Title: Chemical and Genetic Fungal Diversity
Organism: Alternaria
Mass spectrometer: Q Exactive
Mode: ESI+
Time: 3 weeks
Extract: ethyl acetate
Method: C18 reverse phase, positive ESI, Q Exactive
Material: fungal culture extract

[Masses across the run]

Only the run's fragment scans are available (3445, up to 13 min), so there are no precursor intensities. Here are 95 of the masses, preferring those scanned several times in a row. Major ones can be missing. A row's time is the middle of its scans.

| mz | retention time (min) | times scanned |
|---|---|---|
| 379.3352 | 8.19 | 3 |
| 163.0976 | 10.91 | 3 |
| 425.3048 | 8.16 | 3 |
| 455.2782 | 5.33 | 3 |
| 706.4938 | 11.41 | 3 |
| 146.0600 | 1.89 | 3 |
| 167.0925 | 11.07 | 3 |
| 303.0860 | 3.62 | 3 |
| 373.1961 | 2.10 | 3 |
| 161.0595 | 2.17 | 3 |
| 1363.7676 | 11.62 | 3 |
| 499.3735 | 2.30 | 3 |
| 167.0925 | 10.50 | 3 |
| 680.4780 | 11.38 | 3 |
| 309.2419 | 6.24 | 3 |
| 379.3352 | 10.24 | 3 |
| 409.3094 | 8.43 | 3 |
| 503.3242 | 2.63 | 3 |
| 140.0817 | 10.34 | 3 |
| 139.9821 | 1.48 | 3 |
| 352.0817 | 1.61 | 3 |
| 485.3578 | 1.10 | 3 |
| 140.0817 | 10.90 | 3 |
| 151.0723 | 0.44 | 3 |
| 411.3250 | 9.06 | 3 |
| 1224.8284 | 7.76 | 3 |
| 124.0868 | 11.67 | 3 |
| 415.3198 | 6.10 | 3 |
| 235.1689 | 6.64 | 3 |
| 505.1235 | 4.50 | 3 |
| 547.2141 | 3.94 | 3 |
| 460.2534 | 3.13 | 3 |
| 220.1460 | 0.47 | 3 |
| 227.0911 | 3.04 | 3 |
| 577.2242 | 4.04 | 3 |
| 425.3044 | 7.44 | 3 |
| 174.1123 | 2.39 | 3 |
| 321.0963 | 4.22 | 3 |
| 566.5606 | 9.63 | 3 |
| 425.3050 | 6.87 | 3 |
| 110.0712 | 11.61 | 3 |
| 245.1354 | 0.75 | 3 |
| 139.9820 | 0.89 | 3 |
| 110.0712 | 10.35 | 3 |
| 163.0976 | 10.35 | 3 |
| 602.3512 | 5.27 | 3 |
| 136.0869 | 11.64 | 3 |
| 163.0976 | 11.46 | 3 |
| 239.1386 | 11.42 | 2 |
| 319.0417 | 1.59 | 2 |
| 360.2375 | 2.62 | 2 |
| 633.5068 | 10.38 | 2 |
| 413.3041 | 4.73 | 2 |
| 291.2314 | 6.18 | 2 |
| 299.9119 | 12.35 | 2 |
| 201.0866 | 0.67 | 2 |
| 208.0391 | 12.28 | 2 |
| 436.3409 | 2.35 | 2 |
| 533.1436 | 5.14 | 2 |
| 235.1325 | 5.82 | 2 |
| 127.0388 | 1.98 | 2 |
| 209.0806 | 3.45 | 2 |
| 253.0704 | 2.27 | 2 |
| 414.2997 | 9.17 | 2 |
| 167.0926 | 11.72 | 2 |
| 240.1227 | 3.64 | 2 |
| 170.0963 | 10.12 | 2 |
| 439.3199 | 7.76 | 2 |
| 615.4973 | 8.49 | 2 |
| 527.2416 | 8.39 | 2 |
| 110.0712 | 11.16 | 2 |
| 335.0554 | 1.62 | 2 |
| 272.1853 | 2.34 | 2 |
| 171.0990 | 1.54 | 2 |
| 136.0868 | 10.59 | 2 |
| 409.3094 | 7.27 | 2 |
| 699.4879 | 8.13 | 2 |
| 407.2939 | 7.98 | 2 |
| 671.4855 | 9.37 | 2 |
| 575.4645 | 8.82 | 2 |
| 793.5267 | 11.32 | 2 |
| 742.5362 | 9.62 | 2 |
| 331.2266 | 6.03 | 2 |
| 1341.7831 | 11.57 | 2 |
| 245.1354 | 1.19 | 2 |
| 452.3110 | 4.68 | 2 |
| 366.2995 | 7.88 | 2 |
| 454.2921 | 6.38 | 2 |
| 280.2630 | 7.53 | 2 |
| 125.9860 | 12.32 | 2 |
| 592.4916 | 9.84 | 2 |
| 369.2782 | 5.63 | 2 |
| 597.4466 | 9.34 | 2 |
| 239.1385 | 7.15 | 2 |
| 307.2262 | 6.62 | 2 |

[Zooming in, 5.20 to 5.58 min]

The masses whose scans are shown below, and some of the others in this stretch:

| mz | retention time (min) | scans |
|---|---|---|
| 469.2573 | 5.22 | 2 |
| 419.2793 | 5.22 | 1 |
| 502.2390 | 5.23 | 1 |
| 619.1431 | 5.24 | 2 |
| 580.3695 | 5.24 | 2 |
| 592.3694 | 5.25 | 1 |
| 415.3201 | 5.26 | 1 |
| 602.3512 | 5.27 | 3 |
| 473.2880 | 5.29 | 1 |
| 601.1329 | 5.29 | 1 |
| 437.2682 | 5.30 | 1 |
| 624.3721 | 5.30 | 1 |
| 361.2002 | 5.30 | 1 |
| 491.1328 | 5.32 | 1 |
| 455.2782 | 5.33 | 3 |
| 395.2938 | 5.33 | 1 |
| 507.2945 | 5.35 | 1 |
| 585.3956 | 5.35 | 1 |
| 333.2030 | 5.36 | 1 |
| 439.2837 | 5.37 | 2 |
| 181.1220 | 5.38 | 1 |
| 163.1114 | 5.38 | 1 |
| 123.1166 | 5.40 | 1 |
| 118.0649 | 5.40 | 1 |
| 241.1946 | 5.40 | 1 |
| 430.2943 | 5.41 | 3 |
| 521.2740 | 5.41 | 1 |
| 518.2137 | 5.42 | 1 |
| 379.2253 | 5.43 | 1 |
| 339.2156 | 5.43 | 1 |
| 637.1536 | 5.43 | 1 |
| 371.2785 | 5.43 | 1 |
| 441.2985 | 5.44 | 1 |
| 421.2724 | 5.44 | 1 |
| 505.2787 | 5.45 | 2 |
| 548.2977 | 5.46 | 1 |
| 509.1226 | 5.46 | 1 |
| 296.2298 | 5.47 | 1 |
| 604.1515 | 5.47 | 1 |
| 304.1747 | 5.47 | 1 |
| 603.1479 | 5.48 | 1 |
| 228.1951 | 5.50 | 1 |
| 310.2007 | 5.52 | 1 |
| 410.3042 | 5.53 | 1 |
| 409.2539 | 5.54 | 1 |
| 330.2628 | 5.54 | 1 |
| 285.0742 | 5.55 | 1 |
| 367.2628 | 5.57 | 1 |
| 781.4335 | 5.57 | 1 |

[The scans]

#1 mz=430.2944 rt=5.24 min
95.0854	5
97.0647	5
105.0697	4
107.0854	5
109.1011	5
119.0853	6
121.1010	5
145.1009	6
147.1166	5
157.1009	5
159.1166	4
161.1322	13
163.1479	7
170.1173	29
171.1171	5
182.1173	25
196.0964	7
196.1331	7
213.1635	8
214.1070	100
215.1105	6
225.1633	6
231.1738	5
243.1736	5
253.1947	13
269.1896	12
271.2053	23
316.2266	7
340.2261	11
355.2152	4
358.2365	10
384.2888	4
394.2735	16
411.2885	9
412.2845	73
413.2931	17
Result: [M+H]+ of C26H39NO4; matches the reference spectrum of C1=CC(C2(C)OC2C)C(C(=O)c2c(O)c(C(C)CC)n(C)c2O)C2C(C)CC(C)CC12.
Assigned peaks: 95.0854 = C7H11+; 97.0647 = C6H9O+; 105.0697 = C8H9+; 107.0854 = C8H11+; 109.1011 = C8H13+; 119.0853 = C9H11+; 145.1009 = C11H13+; 147.1166 = C11H15+; 159.1166 = C12H15+; 161.1322 = C12H17+; 163.1479 = C12H19+; 170.1173 = C9H16NO2+ from *c1c(O)c(C(C)CC)n(C)c1O; 171.1171 = C13H15+; 182.1173 = C10H16NO2+; 196.0964 = C10H14NO3+ from *C(=O)c1c(O)c(C(C)CC)n(C)c1O; 196.1331 = C11H18NO2+; 213.1635 = C16H21+; 214.1070 = C10H16NO4+; 225.1633 = C17H21+; 231.1738 = C16H23O+; 243.1736 = C17H23O+; 316.2266 = C20H30NO2+; 340.2261 = C22H30NO2+ (C4H10O2 lost); 358.2365 = C22H32NO3+ from *C1C=CC2CC(C)CC(C)C2C1C(=O)c1c(O)c(C(C)CC)n(C)c1O; 384.2888 = C25H38NO2+ (CH2O2 lost); 394.2735 = C26H36NO2+ (2 H2O lost); 412.2845 = C26H38NO3+ (H2O lost)

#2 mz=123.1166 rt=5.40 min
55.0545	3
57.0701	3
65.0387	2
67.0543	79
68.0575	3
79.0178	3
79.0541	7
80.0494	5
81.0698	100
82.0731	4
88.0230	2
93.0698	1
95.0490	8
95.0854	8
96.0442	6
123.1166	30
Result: Composition C9H15+; not identified further. Estimated probability 1.00.
Assigned peaks: 67.0543 = C5H7+ (C4H8 lost); 79.0541 = C6H7+ (C3H8 lost); 81.0698 = C6H9+ (C3H6 lost); 95.0854 = C7H11+ (C2H4 lost); 123.1166 = precursor

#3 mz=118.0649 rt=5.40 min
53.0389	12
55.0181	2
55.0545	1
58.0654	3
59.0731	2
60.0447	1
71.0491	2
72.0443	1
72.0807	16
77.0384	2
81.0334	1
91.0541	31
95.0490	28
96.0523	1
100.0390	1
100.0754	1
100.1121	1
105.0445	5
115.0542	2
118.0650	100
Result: Composition C8H8N+; not identified further. A better scan would help confirm this.

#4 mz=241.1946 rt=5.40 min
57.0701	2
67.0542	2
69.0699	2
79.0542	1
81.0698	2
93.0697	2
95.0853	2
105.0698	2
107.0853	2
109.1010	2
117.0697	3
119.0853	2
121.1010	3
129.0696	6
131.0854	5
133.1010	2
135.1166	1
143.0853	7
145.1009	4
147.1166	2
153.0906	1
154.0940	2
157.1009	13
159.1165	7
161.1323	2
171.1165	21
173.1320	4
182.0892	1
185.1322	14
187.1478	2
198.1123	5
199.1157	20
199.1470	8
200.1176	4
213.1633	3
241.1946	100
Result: Composition C18H25+; not identified further. Estimated probability 0.98.
Assigned peaks: 57.0701 = C4H9+; 67.0542 = C5H7+; 69.0699 = C5H9+; 79.0542 = C6H7+; 81.0698 = C6H9+; 93.0697 = C7H9+; 95.0853 = C7H11+; 105.0698 = C8H9+; 107.0853 = C8H11+; 109.1010 = C8H13+; 117.0697 = C9H9+; 119.0853 = C9H11+; 129.0696 = C10H9+; 131.0854 = C10H11+; 133.1010 = C10H13+; 135.1166 = C10H15+; 143.0853 = C11H11+ (C7H14 lost); 145.1009 = C11H13+ (C7H12 lost); 147.1166 = C11H15+ (C7H10 lost); 157.1009 = C12H13+ (C6H12 lost); 159.1165 = C12H15+ (C6H10 lost); 161.1323 = C12H17+ (C6H8 lost); 171.1165 = C13H15+ (C5H10 lost); 173.1320 = C13H17+ (C5H8 lost); 185.1322 = C14H17+ (C4H8 lost); 187.1478 = C14H19+ (C4H6 lost); 199.1470 = C15H19+ (C3H6 lost); 213.1633 = C16H21+ (C2H4 lost); 241.1946 = precursor
Chance of each structure for C18H24 [M+H]+: octadeca-1,3,5,7,9,11,13-heptaene, C=CC=CC=CC=CC=CC=CC=CCCCC, p=0.07; other, p=0.93

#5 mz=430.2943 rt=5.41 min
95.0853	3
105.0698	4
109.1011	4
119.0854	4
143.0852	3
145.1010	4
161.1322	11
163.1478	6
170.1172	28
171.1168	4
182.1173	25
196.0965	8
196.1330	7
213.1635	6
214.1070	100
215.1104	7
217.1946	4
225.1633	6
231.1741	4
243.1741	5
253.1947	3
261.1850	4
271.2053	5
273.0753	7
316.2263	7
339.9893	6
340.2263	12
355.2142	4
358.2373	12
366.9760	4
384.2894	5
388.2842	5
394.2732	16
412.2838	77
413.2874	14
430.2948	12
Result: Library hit: CCC(C)c1c(O)c(C(=O)C2C3C(C)CC(C)CC3C=CC2C2(C)OC2C)c(O)n1C; C26H39NO4; [M+H]+.
Assigned peaks: 95.0853 = C7H11+; 105.0698 = C8H9+; 109.1011 = C8H13+; 119.0854 = C9H11+; 143.0852 = C11H11+; 145.1010 = C11H13+; 161.1322 = C12H17+; 163.1478 = C12H19+; 170.1172 = C9H16NO2+ from *c1c(O)c(C(C)CC)n(C)c1O; 171.1168 = C13H15+; 182.1173 = C10H16NO2+; 196.0965 = C10H14NO3+ from *C(=O)c1c(O)c(C(C)CC)n(C)c1O; 196.1330 = C11H18NO2+; 213.1635 = C16H21+; 214.1070 = C10H16NO4+; 217.1946 = C16H25+; 225.1633 = C17H21+; 231.1741 = C16H23O+; 243.1741 = C17H23O+; 261.1850 = C17H25O2+ from *C(=O)C1C2C(C)CC(C)CC2C=CC1C1(C)OC1C; 316.2263 = C20H30NO2+; 340.2263 = C22H30NO2+ (C4H10O2 lost); 358.2373 = C22H32NO3+ from *C1C=CC2CC(C)CC(C)C2C1C(=O)c1c(O)c(C(C)CC)n(C)c1O; 384.2894 = C25H38NO2+ (CH2O2 lost); 388.2842 = C24H38NO3+ (C2H2O lost); 394.2732 = C26H36NO2+ (2 H2O lost); 412.2838 = C26H38NO3+ (H2O lost); 430.2948 = precursor

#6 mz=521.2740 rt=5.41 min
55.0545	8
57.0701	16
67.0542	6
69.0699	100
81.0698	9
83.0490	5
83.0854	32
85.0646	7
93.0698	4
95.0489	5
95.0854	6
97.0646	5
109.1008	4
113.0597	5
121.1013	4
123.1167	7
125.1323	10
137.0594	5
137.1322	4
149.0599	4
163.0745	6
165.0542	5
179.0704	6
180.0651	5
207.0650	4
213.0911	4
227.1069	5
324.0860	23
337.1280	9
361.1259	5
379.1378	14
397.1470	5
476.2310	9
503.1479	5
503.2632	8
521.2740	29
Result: Tentative composition C28H41O9+. Estimated probability 0.78.
Assigned peaks: 55.0545 = C4H7+; 57.0701 = C4H9+; 67.0542 = C5H7+; 69.0699 = C5H9+; 81.0698 = C6H9+; 83.0490 = C5H7O+; 83.0854 = C6H11+; 85.0646 = C5H9O+; 93.0698 = C7H9+; 95.0489 = C6H7O+; 95.0854 = C7H11+; 97.0646 = C6H9O+; 109.1008 = C8H13+; 113.0597 = C6H9O2+; 123.1167 = C9H15+; 125.1323 = C9H17+; 137.0594 = C8H9O2+; 137.1322 = C10H17+; 163.0745 = C10H11O2+; 165.0542 = C9H9O3+; 179.0704 = C10H11O3+; 207.0650 = C11H11O4+; 213.0911 = C14H13O2+; 227.1069 = C15H15O2+; 337.1280 = C17H21O7+; 379.1378 = C19H23O8+; 503.2632 = C28H39O8+ (H2O lost); 521.2740 = precursor

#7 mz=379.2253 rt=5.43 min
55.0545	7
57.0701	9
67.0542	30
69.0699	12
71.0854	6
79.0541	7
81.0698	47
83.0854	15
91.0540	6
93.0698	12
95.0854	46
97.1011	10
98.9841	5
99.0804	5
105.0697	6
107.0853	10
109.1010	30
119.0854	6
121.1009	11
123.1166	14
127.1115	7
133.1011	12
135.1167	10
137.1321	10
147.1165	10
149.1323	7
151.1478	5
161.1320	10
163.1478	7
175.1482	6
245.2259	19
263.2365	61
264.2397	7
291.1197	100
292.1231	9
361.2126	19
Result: Tentative composition C25H31O3+. A better scan would help confirm this. Estimated probability 0.78.
Assigned peaks: 55.0545 = C4H7+; 57.0701 = C4H9+; 67.0542 = C5H7+; 69.0699 = C5H9+; 71.0854 = C5H11+; 79.0541 = C6H7+; 81.0698 = C6H9+; 83.0854 = C6H11+; 91.0540 = C7H7+; 93.0698 = C7H9+; 95.0854 = C7H11+; 97.1011 = C7H13+; 99.0804 = C6H11O+; 105.0697 = C8H9+; 107.0853 = C8H11+; 109.1010 = C8H13+; 119.0854 = C9H11+; 123.1166 = C9H15+; 127.1115 = C8H15O+; 133.1011 = C10H13+; 135.1167 = C10H15+; 137.1321 = C10H17+; 147.1165 = C11H15+; 149.1323 = C11H17+; 151.1478 = C11H19+; 161.1320 = C12H17+; 163.1478 = C12H19+; 175.1482 = C13H19+
Chance of each structure for C25H32O4 [M+H-H2O]+: Melengestrol acetate, C=C1CC2C3C=C(C)C4=CC(=O)CCC4(C)C3CCC2(C)C1(OC(C)=O)C(C)=O, p=0.19; other, p=0.81

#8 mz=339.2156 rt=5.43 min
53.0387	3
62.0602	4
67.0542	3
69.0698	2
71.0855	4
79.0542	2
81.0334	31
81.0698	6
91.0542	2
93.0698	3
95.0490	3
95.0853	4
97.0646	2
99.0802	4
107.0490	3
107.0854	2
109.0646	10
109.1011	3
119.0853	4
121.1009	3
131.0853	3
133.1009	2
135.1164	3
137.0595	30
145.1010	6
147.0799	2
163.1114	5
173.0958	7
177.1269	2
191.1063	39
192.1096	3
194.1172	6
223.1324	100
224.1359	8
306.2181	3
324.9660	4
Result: Tentative composition C19H31O5+. This ion alone may not settle the call. Estimated probability 0.52.
Assigned peaks: 81.0334 = C5H5O+; 81.0698 = C6H9+; 95.0853 = C7H11+; 99.0802 = C6H11O+; 109.0646 = C7H9O+; 137.0595 = C8H9O2+; 145.1010 = C11H13+; 163.1114 = C11H15O+; 173.0958 = C12H13O+; 191.1063 = C12H15O2+; 223.1324 = C13H19O3+

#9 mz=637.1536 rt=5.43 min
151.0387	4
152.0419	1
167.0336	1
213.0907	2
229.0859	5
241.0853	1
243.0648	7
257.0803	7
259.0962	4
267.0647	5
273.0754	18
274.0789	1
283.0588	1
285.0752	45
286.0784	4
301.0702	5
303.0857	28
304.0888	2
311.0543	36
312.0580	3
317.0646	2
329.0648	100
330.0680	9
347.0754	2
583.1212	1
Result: Tentative composition C32H29O14+. This ion alone may not settle the call. Estimated probability 0.57.
Assigned peaks: 151.0387 = C8H7O3+; 229.0859 = C14H13O3+; 243.0648 = C14H11O4+; 257.0803 = C15H13O4+; 267.0647 = C16H11O4+; 273.0754 = C15H13O5+; 285.0752 = C16H13O5+; 301.0702 = C16H13O6+; 303.0857 = C16H15O6+; 311.0543 = C17H11O6+; 329.0648 = C17H13O7+

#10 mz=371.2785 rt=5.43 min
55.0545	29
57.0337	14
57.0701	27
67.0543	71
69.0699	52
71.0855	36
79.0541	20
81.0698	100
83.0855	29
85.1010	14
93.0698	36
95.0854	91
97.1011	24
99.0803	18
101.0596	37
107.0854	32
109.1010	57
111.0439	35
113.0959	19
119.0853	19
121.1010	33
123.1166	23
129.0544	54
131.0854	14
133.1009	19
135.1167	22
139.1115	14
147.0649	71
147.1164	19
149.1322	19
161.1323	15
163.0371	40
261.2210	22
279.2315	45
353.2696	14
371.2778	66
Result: C21H39O5+; most likely C21H38O5 as [M+H]+. No structure assigned. Estimated probability 0.70.
Assigned peaks: 55.0545 = C4H7+; 57.0337 = C3H5O+; 57.0701 = C4H9+; 67.0543 = C5H7+; 69.0699 = C5H9+; 71.0855 = C5H11+; 79.0541 = C6H7+; 81.0698 = C6H9+; 83.0855 = C6H11+; 85.1010 = C6H13+; 93.0698 = C7H9+; 95.0854 = C7H11+; 97.1011 = C7H13+; 99.0803 = C6H11O+; 101.0596 = C5H9O2+; 107.0854 = C8H11+; 109.1010 = C8H13+; 111.0439 = C6H7O2+; 113.0959 = C7H13O+; 119.0853 = C9H11+; 123.1166 = C9H15+; 129.0544 = C6H9O3+; 131.0854 = C10H11+; 133.1009 = C10H13+; 135.1167 = C10H15+; 139.1115 = C9H15O+; 147.0649 = C6H11O4+; 147.1164 = C11H15+; 149.1322 = C11H17+; 161.1323 = C12H17+; 261.2210 = C18H29O+; 279.2315 = C18H31O2+ (C3H8O3 lost); 371.2778 = precursor

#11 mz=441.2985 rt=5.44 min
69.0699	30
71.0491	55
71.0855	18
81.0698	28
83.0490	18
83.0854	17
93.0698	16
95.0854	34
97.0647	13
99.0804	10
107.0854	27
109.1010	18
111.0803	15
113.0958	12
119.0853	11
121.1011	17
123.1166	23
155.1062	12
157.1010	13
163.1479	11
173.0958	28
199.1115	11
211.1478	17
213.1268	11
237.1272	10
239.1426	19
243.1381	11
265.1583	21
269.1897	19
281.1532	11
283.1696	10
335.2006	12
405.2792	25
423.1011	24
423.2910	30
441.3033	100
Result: Fragments with one fitting formula: 163.1479 C12H19+, 157.1010 C12H13+, 155.1062 C9H15O2+, 123.1166 C9H15+, 119.0853 C9H11+, 113.0958 C7H13O+, 111.0803 C7H11O+, 109.1010 C8H13+, 107.0854 C8H11+, 99.0804 C6H11O+, 97.0647 C6H9O+, 95.0854 C7H11+, 93.0698 C7H9+, 83.0854 C6H11+, 83.0490 C5H7O+, 81.0698 C6H9+, 71.0855 C5H11+, 71.0491 C4H7O+, 69.0699 C5H9+.

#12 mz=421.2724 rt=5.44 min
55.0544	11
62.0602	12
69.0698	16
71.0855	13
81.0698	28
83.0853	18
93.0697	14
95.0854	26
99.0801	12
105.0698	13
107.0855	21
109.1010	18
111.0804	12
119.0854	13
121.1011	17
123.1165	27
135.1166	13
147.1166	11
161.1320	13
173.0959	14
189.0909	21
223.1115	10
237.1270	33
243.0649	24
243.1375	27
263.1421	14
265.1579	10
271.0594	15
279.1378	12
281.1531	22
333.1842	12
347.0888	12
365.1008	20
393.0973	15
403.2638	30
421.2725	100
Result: Tentative composition C28H37O3+. Estimated probability 0.55.
Assigned peaks: 55.0544 = C4H7+; 69.0698 = C5H9+; 71.0855 = C5H11+; 81.0698 = C6H9+; 83.0853 = C6H11+; 93.0697 = C7H9+; 95.0854 = C7H11+; 99.0801 = C6H11O+; 105.0698 = C8H9+; 107.0855 = C8H11+; 109.1010 = C8H13+; 111.0804 = C7H11O+; 119.0854 = C9H11+; 123.1165 = C9H15+; 135.1166 = C10H15+; 147.1166 = C11H15+; 161.1320 = C12H17+; 173.0959 = C12H13O+; 189.0909 = C12H13O2+; 223.1115 = C16H15O+; 237.1270 = C17H17O+; 243.1375 = C16H19O2+; 263.1421 = C19H19O+; 265.1579 = C19H21O+; 279.1378 = C19H19O2+; 281.1531 = C19H21O2+; 333.1842 = C23H25O2+ (C5H12O lost); 403.2638 = C28H35O2+ (H2O lost); 421.2725 = precursor

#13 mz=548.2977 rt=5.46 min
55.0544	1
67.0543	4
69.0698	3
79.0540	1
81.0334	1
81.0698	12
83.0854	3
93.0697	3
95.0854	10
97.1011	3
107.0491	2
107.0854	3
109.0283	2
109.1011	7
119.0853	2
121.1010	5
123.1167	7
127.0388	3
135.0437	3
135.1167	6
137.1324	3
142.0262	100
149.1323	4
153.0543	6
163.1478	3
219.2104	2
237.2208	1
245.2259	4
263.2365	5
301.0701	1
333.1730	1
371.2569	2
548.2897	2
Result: Tentatively AKML D, CC1CCCC=CCCCCCCCCC(O)C(O)C2OC2C(OP(=O)(O)OCCN)CC=CC(=O)O1 (C26H46NO9P, [M+H]+). Estimated probability 0.67.
Assigned peaks: 67.0543 = C5H7+; 81.0698 = C6H9+; 95.0854 = C7H11+; 109.1011 = C8H13+; 123.1167 = C9H15+; 135.1167 = C10H15+; 142.0262 = C2H9NO4P+; 149.1323 = C11H17+; 153.0543 = C8H9O3+; 263.2365 = C18H31O+
Chance of each structure for C26H46NO9P [M+H]+: AKML D, CC1CCCC=CCCCCCCCCC(O)C(O)C2OC2C(OP(=O)(O)OCCN)CC=CC(=O)O1, p=0.67; other, p=0.33

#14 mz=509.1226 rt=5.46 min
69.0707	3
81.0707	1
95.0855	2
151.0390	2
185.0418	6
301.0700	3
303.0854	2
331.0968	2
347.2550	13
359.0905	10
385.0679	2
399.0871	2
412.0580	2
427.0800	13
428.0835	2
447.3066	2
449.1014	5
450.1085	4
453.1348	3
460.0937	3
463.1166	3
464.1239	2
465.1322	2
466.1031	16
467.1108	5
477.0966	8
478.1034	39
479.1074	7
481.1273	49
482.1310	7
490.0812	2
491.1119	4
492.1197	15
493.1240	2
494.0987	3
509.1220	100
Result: C30H21O8+; most likely C30H20O8 as [M+H]+. No structure assigned. Estimated probability 0.82.
Assigned peaks: 301.0700 = C16H13O6+; 359.0905 = C22H15O5+; 427.0800 = C25H15O7+ (C5H6O lost); 449.1014 = C28H17O6+ (C2H4O2 lost); 463.1166 = C29H19O6+ (CH2O2 lost); 466.1031 = C28H18O7+•; 467.1108 = C28H19O7+ (C2H2O lost); 477.0966 = C29H17O7+ (CH4O lost); 478.1034 = C29H18O7+•; 481.1273 = C29H21O7+ (CO lost); 491.1119 = C30H19O7+ (H2O lost); 492.1197 = C30H20O7+•; 509.1220 = precursor

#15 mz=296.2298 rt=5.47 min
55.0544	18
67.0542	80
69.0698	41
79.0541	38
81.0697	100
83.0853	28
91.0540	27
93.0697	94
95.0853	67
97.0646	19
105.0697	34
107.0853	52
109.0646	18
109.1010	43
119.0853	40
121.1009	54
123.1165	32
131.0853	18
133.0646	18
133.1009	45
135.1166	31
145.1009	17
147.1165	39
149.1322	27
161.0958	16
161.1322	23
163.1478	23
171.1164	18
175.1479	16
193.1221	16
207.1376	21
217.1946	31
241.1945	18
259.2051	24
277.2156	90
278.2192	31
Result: Composition C18H31O3+; not identified further. The selected precursor is its M+1 isotope peak. Estimated probability 0.97.

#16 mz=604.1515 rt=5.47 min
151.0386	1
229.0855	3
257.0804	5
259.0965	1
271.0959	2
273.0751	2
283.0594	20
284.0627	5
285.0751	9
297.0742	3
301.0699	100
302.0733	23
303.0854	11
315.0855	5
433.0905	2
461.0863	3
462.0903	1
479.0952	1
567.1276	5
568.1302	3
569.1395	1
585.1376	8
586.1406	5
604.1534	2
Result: Composition C32H27O12+; not identified further. The selected precursor is its M+1 isotope peak. Estimated probability 0.95.

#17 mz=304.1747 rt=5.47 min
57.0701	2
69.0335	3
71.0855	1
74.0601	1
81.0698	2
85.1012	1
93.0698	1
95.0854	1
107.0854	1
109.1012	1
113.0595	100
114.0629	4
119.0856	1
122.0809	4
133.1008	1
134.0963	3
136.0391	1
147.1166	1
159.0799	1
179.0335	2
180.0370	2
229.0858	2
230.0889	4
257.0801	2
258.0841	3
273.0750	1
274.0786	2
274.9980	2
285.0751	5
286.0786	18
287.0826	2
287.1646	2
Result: Composition C14H26NO6+; not identified further. Estimated probability 0.96. Class: Carboxylic acids and derivatives.
Assigned peaks: 113.0595 = C6H9O2+

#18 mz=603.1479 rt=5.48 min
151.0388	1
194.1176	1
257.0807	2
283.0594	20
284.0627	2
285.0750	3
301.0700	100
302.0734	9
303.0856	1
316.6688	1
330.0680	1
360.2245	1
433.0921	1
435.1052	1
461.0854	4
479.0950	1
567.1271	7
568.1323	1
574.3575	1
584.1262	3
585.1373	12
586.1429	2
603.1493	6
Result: Composition C32H27O12+; not identified further. Estimated probability 0.98.
Assigned peaks: 283.0594 = C16H11O5+; 301.0700 = C16H13O6+; 567.1271 = C32H23O10+ (2 H2O lost); 585.1373 = C32H25O11+ (H2O lost); 603.1493 = precursor

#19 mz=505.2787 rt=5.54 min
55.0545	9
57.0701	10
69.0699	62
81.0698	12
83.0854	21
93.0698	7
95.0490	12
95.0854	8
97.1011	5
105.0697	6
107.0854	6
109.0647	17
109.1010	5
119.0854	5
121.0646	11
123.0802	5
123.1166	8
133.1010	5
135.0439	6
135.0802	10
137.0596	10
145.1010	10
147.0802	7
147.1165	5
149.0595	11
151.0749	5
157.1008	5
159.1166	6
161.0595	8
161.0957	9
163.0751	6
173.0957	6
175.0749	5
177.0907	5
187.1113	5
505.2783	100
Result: Tentative composition C28H41O8+. Estimated probability 0.63.
Assigned peaks: 55.0545 = C4H7+; 57.0701 = C4H9+; 69.0699 = C5H9+; 81.0698 = C6H9+; 83.0854 = C6H11+; 93.0698 = C7H9+; 95.0490 = C6H7O+; 95.0854 = C7H11+; 97.1011 = C7H13+; 105.0697 = C8H9+; 107.0854 = C8H11+; 109.0647 = C7H9O+; 109.1010 = C8H13+; 119.0854 = C9H11+; 121.0646 = C8H9O+; 123.0802 = C8H11O+; 123.1166 = C9H15+; 133.1010 = C10H13+; 135.0439 = C8H7O2+; 135.0802 = C9H11O+; 137.0596 = C8H9O2+; 145.1010 = C11H13+; 147.0802 = C10H11O+; 147.1165 = C11H15+; 149.0595 = C9H9O2+; 151.0749 = C9H11O2+; 157.1008 = C12H13+; 159.1166 = C12H15+; 161.0595 = C10H9O2+; 161.0957 = C11H13O+; 163.0751 = C10H11O2+; 173.0957 = C12H13O+; 175.0749 = C11H11O2+; 177.0907 = C11H13O2+; 187.1113 = C13H15O+; 505.2783 = precursor

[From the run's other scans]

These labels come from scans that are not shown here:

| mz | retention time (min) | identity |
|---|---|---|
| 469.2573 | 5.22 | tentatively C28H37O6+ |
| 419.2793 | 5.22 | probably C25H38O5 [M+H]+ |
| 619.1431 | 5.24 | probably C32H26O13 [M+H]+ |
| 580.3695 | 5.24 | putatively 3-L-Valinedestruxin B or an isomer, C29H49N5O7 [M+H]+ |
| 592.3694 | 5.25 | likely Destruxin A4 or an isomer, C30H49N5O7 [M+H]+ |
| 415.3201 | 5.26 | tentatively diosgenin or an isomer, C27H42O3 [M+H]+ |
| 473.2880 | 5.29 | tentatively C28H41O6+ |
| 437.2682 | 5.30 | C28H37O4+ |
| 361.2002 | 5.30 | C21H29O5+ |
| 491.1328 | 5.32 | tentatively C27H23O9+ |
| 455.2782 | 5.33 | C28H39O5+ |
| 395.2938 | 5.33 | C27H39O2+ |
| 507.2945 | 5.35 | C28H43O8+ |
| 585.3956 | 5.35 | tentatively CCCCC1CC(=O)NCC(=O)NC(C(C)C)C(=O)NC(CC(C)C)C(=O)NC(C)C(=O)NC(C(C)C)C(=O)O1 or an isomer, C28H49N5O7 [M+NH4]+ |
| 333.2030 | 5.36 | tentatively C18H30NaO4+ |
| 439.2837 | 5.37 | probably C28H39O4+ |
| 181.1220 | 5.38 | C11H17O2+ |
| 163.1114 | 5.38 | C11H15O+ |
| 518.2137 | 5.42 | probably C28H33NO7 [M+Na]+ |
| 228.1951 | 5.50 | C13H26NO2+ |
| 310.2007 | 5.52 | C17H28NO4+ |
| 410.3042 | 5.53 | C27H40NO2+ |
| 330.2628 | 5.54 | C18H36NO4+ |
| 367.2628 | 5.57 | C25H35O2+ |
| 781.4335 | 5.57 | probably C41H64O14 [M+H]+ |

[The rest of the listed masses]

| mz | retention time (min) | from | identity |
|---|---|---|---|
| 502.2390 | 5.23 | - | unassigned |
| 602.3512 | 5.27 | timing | probably [M+Na]+ of the molecule that gives 580.3695 (putatively 3-L-Valinedestruxin B or an isomer) |
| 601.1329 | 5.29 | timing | probably [M+H-H2O]+ of the molecule that gives 619.1431 (C32H26O13) |
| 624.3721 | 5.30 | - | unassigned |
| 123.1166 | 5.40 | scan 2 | C9H15+ |
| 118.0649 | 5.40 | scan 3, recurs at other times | probably C8H8N+ (perhaps background, or a peak's tail) |
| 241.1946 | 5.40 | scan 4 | C18H25+ |
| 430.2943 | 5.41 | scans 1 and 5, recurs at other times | putatively CCC(C)c1c(O)c(C(=O)C2C3C(C)CC(C)CC3C=CC2C2(C)OC2C)c(O)n1C, C26H39NO4 [M+H]+ (perhaps background, or a peak's tail) |
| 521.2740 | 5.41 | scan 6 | tentatively C28H41O9+ |
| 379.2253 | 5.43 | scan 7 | tentatively C25H31O3+ |
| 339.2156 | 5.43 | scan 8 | tentatively C19H31O5+ |
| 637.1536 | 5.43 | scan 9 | tentatively C32H29O14+ |
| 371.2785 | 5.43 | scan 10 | probably C21H38O5 [M+H]+ |
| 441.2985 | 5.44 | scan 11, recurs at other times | unassigned (perhaps background, or a peak's tail) |
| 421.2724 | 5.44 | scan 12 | tentatively C28H37O3+ |
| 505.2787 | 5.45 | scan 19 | tentatively C28H41O8+ |
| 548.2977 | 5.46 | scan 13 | tentatively AKML D, C26H46NO9P [M+H]+ |
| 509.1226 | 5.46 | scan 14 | probably C30H20O8 [M+H]+ |
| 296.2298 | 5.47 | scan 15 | perhaps an isotope peak of C18H31O3+ |
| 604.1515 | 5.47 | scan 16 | perhaps an isotope peak of C32H27O12+ |
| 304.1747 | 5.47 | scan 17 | C14H26NO6+ |
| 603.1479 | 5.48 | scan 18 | C32H27O12+ |
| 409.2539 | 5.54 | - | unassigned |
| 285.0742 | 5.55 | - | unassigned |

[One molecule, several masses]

- At 5.24 min, 2 masses probably come from one molecule, C32H26O13: 619.1431 [M+H]+ and 601.1329 [M+H-H2O]+.
- At 5.24 min, 2 masses probably come from one molecule, putatively 3-L-Valinedestruxin B or an isomer (C29H49N5O7): 580.3695 [M+H]+ and 602.3512 [M+Na]+.